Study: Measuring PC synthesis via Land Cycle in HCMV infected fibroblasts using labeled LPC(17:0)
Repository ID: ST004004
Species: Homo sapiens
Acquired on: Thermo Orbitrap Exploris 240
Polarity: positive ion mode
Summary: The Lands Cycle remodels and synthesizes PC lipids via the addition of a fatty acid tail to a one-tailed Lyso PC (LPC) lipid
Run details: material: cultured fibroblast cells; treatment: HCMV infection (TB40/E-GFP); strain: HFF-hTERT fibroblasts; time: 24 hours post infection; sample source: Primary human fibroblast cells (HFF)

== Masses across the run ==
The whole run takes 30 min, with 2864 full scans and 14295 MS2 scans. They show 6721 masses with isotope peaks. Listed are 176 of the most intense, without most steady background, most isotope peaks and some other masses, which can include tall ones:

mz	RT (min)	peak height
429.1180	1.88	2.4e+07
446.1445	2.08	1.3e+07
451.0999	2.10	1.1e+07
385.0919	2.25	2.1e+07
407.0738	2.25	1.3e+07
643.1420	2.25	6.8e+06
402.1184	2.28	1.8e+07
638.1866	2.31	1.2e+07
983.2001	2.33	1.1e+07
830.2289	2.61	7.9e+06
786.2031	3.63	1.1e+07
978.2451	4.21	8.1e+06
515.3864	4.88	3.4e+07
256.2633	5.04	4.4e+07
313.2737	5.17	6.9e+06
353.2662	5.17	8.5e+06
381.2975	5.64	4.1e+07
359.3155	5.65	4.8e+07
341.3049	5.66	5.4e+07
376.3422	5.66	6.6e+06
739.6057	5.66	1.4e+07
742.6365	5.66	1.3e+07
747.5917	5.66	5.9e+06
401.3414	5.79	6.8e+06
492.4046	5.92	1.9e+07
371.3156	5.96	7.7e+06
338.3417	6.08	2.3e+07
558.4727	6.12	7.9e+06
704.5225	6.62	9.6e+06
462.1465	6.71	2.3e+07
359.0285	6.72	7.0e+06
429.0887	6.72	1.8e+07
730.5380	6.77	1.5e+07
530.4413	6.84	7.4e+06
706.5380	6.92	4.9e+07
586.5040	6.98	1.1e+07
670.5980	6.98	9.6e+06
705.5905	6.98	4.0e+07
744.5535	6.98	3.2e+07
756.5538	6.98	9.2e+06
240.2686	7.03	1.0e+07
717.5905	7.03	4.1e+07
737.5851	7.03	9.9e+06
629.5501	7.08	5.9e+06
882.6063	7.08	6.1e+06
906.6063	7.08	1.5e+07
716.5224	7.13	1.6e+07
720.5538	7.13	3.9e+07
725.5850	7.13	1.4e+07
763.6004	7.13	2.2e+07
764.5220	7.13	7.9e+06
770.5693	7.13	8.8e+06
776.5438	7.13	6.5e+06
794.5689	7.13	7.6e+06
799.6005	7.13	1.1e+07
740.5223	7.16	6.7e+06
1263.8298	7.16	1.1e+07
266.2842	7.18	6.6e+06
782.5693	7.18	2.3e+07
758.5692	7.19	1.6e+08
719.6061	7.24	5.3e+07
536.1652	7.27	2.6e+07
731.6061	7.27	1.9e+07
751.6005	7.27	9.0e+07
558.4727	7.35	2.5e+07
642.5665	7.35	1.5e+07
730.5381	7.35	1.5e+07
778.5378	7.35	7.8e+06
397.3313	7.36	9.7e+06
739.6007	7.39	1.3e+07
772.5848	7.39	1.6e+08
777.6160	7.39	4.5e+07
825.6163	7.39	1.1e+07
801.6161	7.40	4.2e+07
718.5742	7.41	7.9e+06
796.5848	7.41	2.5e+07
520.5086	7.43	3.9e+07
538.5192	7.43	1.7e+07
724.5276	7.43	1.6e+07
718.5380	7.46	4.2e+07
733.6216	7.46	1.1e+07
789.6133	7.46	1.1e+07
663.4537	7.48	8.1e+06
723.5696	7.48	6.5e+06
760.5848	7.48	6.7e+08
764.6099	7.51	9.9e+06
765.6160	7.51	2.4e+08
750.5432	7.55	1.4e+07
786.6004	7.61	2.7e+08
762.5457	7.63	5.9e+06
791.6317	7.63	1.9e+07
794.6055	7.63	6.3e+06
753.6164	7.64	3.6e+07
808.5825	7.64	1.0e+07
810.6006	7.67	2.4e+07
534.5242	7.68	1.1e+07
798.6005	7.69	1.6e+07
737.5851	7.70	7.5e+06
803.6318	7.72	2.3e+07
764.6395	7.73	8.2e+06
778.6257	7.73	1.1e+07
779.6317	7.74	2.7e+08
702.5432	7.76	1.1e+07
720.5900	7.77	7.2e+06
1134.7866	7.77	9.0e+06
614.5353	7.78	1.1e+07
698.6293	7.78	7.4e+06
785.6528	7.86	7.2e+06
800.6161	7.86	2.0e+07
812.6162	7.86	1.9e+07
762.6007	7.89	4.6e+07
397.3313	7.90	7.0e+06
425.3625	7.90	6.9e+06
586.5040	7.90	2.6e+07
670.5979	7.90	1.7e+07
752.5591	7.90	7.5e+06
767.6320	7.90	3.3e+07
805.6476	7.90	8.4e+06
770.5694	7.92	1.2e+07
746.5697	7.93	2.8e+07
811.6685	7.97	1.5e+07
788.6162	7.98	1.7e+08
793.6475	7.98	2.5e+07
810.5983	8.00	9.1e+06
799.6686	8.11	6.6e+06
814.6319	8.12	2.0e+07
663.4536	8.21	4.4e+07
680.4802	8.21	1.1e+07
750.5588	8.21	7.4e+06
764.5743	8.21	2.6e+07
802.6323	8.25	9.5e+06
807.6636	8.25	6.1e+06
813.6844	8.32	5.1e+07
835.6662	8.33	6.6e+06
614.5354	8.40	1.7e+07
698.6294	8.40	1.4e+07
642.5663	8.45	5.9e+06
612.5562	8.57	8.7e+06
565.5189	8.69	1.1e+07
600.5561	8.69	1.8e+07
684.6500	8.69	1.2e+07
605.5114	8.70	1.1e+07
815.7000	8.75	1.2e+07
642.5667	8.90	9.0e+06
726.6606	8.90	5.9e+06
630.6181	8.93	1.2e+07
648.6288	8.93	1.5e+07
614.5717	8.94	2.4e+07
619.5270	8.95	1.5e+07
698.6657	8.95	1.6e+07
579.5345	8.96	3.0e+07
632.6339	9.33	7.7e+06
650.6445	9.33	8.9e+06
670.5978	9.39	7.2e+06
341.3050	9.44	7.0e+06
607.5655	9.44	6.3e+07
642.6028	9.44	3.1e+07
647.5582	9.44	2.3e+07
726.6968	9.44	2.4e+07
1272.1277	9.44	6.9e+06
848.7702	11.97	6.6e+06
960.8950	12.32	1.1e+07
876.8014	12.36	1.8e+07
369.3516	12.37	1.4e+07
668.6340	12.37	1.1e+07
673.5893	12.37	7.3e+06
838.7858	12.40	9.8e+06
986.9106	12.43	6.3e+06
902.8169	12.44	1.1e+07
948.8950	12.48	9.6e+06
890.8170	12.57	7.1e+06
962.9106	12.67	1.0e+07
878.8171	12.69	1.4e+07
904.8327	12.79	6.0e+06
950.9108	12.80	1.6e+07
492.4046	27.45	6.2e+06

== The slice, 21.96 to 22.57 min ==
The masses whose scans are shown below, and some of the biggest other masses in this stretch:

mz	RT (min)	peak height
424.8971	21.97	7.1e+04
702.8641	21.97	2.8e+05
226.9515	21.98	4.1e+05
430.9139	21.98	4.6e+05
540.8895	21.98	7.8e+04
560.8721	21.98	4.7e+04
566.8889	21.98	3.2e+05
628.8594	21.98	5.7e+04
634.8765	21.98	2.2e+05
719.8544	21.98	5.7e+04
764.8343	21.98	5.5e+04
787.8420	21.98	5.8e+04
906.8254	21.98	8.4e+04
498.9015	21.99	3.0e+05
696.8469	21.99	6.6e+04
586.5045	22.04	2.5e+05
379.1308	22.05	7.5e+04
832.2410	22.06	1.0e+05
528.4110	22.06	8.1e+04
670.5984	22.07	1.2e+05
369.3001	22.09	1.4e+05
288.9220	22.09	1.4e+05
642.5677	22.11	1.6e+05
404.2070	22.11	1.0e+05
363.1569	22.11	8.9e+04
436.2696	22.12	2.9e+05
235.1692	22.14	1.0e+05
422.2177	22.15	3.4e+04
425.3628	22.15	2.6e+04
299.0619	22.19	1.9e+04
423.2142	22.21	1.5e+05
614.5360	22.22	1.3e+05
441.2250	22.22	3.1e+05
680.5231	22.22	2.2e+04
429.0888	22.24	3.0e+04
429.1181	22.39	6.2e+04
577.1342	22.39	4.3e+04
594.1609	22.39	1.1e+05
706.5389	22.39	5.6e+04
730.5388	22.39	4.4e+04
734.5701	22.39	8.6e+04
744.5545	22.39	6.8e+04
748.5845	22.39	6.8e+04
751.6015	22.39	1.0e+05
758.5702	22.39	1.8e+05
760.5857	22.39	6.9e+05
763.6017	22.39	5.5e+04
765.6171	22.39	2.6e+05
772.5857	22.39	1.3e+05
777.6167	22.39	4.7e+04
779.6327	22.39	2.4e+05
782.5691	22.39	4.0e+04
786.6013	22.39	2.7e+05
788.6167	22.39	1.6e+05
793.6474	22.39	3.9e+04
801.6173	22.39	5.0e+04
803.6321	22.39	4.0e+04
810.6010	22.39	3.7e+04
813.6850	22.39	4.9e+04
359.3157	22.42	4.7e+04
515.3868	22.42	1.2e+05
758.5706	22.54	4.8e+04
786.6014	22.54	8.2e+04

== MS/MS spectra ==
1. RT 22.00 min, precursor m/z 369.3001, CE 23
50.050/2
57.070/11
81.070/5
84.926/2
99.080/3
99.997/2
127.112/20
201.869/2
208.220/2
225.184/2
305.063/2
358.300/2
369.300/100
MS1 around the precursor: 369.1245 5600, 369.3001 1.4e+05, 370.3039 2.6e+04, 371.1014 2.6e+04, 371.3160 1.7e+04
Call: Ion formula C22H41O4+; adduct and structure open. May be an in-source fragment. Estimated probability 1.00.
Peaks:
  m/z 57.070 C4H9+
  m/z 81.070 C6H9+
  m/z 99.080 C6H11O+
  m/z 127.112 C8H15O+
  m/z 225.184 C14H25O2+
  m/z 369.300 precursor

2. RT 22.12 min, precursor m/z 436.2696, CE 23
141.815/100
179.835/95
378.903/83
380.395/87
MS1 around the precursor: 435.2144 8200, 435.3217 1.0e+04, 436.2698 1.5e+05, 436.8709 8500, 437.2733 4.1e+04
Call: Best ion formula, uncertain: C24H38NO6+. Another ion of the same compound would help confirm this. Much of the strong signal is not assigned to this ion.

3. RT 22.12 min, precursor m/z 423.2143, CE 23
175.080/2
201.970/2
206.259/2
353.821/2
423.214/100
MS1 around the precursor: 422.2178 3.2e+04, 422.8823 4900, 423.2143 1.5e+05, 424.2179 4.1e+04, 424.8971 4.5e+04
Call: Best ion formula, uncertain: C24H32NaO5+. Another ion of the same compound would help confirm this.

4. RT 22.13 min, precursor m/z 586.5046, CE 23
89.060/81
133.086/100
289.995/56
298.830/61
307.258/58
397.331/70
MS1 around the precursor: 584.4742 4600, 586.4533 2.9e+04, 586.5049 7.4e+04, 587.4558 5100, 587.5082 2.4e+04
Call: Best ion formula, uncertain: C34H68NO6+.
Peaks:
  m/z 397.331 C24H45O4+

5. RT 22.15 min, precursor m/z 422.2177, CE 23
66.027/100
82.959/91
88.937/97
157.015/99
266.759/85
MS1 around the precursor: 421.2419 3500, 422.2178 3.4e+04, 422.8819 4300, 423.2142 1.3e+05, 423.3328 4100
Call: Best ion formula, uncertain: C22H32NO7+. This scan alone may not settle the call. Much of the strong signal is not assigned to this ion.

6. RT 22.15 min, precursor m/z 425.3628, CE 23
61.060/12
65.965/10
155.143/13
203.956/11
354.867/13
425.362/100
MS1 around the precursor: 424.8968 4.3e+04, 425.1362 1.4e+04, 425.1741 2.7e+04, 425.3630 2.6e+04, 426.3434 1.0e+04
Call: Best ion formula, uncertain: C26H49O4+. The spectrum may be mixed.

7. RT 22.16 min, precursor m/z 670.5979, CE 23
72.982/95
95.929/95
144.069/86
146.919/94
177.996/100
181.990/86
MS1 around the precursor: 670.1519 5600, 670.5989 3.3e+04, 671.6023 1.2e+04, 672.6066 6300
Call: Best ion formula, uncertain: C40H80NO6+. This scan alone may not settle the call. Much of the strong signal is not assigned to this ion.

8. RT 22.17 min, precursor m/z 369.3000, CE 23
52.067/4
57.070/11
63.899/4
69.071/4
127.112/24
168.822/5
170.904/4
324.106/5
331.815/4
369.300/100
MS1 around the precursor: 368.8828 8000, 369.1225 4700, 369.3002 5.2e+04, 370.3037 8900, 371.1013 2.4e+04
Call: Best ion formula, uncertain: C22H41O4+. Estimated probability 0.73.
Peaks:
  m/z 57.070 C4H9+
  m/z 127.112 C8H15O+
  m/z 369.300 precursor
Chance of each structure for C22H40O4 [M+H]+:
  11% [2-(2-ethylhexanoyloxy)cyclohexyl] 2-ethylhexanoate, CCCCC(CC)C(=O)OC1CCCCC1OC(=O)C(CC)CCCC
  4% [2-(2-methylheptanoyloxy)cyclohexyl] 2-methylheptanoate, CCCCCC(C)C(=O)OC1CCCCC1OC(=O)C(C)CCCCC
  4% C=C(C)OCCC(C)(C)C(=O)C(C)(C)OCCC(C)(C)C(=O)C(C)(C)C
  81% other

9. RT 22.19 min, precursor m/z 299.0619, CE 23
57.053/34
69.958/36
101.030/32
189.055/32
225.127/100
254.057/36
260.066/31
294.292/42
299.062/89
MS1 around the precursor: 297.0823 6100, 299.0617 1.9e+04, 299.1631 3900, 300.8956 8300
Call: Best ion formula, uncertain: C20H12OP+. May be an in-source fragment. Much of the strong signal is not assigned to this ion.

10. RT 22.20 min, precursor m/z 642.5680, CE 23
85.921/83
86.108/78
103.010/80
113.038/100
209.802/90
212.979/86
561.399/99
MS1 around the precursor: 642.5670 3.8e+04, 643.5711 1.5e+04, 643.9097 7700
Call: Best ion formula, uncertain: C38H76NO6+. This scan alone may not settle the call. Much of the strong signal is not assigned to this ion.

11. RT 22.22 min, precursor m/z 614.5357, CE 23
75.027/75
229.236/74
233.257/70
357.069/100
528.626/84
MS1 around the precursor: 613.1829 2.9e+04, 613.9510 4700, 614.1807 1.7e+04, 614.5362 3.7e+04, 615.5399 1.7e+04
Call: Best ion formula, uncertain: C36H72NO6+. This scan alone may not settle the call. Much of the strong signal is not assigned to this ion.

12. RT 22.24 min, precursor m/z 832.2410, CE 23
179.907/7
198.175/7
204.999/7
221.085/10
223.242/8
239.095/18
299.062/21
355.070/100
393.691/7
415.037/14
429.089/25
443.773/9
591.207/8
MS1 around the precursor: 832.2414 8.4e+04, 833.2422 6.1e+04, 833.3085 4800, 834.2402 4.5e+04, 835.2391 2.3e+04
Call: Likely siloxane background ion. Estimated probability 0.95.

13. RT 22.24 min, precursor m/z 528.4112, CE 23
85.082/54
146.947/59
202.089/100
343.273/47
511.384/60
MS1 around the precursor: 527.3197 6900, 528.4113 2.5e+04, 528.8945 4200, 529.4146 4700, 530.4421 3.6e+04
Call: Best ion formula, uncertain: C26H58NO9+. This scan alone may not settle the call. Much of the strong signal is not assigned to this ion.

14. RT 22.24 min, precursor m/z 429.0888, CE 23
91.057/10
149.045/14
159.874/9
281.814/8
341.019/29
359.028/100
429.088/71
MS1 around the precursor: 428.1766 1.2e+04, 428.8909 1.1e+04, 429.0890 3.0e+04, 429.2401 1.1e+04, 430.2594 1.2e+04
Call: Likely siloxane background ion. Estimated probability 0.95. The spectrum may be mixed.

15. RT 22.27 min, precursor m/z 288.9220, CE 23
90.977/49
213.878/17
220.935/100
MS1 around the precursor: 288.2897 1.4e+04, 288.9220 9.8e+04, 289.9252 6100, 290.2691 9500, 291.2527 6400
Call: Likely inorganic or metal-containing ion. This scan alone may not settle the call. Estimated probability 0.78.

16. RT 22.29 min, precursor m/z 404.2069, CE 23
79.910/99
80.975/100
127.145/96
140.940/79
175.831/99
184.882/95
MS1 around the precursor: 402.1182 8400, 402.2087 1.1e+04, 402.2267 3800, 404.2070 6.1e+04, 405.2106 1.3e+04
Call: Best ion formula, uncertain: C22H30NO6+. Another ion of the same compound would help confirm this. Much of the strong signal is not assigned to this ion.

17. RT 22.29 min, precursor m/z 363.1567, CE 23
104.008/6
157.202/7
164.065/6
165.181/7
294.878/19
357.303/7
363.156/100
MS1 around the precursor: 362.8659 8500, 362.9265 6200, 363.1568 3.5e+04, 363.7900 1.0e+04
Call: Ion formula C21H24NaO4+; adduct and structure open. Another ion of the same compound would help confirm this.

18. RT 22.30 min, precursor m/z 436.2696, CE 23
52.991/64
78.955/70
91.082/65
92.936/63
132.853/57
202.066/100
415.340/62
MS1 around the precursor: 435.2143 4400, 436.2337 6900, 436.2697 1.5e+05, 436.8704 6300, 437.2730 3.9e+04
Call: Best ion formula, uncertain: C24H38NO6+. Another ion of the same compound would help confirm this. Much of the strong signal is not assigned to this ion.

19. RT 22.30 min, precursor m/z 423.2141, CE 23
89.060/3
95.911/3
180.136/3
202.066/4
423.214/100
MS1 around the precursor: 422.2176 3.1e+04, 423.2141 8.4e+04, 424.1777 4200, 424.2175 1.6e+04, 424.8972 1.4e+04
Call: Best ion formula, uncertain: C24H32NaO5+. Another ion of the same compound would help confirm this.

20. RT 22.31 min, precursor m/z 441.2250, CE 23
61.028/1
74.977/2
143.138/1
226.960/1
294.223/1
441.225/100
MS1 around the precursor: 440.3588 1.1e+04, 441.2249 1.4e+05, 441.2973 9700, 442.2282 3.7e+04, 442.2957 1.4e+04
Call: Best ion formula, uncertain: C24H34NaO6+. This scan alone may not settle the call.

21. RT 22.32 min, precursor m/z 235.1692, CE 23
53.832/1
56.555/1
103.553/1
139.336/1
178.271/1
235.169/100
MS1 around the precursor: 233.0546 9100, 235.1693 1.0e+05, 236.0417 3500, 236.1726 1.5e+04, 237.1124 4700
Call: Best ion formula, uncertain: C15H23O2+. This scan alone may not settle the call.

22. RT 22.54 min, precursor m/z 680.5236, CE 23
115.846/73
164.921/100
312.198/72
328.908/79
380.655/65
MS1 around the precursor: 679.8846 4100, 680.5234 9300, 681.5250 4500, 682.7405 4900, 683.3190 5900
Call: Likely inorganic or metal-containing ion. Estimated probability 0.65.

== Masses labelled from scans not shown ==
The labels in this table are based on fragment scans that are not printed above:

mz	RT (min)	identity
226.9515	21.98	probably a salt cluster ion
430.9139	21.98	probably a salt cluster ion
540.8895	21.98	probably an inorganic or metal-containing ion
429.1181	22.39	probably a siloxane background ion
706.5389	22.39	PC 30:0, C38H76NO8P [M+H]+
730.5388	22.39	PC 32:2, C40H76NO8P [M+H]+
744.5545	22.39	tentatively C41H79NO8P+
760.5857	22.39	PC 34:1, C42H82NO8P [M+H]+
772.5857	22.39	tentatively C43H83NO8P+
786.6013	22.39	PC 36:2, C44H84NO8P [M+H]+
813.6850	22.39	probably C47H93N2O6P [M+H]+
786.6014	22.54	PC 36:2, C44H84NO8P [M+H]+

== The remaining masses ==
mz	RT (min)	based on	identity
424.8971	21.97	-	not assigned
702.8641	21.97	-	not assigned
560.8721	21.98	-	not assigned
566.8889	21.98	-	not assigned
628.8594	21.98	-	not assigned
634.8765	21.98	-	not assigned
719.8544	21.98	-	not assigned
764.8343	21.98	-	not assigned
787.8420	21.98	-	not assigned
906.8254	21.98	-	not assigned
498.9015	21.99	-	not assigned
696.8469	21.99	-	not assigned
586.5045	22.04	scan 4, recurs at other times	tentatively C34H68NO6+ (perhaps background, or a peak's tail)
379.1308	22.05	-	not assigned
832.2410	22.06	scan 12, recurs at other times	probably a siloxane background ion (perhaps background, or a peak's tail)
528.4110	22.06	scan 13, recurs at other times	tentatively C26H58NO9+ (the spectrum may be mixed) (perhaps background, or a peak's tail)
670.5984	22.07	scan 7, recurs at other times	tentatively C40H80NO6+ (the spectrum may be mixed) (perhaps background, or a peak's tail)
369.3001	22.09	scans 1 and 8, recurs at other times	C22H41O4+ (perhaps background, or a peak's tail)
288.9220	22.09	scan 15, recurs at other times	probably an inorganic or metal-containing ion (perhaps background, or a peak's tail)
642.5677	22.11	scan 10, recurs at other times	tentatively C38H76NO6+ (the spectrum may be mixed) (perhaps background, or a peak's tail)
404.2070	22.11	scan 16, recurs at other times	tentatively C22H30NO6+ (the spectrum may be mixed) (perhaps background, or a peak's tail)
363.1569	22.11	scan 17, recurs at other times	probably C21H24NaO4+ (perhaps background, or a peak's tail)
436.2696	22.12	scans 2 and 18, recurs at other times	tentatively C24H38NO6+ (the spectrum may be mixed) (perhaps background, or a peak's tail)
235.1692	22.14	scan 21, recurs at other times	tentatively C15H23O2+ (perhaps background, or a peak's tail)
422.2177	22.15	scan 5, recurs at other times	tentatively C22H32NO7+ (the spectrum may be mixed) (perhaps background, or a peak's tail)
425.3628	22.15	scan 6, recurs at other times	tentatively C26H49O4+ (the spectrum may be mixed) (perhaps background, or a peak's tail)
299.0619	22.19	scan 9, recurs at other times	tentatively C20H12OP+ (the spectrum may be mixed) (perhaps background, or a peak's tail)
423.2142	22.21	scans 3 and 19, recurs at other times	tentatively C24H32NaO5+ (perhaps background, or a peak's tail)
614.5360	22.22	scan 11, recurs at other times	tentatively C36H72NO6+ (the spectrum may be mixed) (perhaps background, or a peak's tail)
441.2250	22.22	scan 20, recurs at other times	tentatively C24H34NaO6+ (perhaps background, or a peak's tail)
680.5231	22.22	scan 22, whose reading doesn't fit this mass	not assigned
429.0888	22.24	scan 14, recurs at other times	probably a siloxane background ion (perhaps background, or a peak's tail)
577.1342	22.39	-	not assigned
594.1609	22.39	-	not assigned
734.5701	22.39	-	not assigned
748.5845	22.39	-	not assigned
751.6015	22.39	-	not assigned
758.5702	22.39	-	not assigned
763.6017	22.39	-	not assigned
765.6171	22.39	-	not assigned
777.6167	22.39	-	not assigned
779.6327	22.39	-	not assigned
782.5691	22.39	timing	probably [M+Na]+ of the molecule that gives 760.5857 (PC 34:1)
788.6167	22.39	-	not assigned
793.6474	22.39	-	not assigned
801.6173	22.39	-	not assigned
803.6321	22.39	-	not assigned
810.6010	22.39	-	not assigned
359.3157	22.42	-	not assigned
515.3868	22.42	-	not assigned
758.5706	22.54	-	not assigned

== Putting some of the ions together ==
- At 22.39 min, 2 masses probably come from one molecule, PC 34:1 (C42H82NO8P): 760.5857 [M+H]+ and 782.5691 [M+Na]+.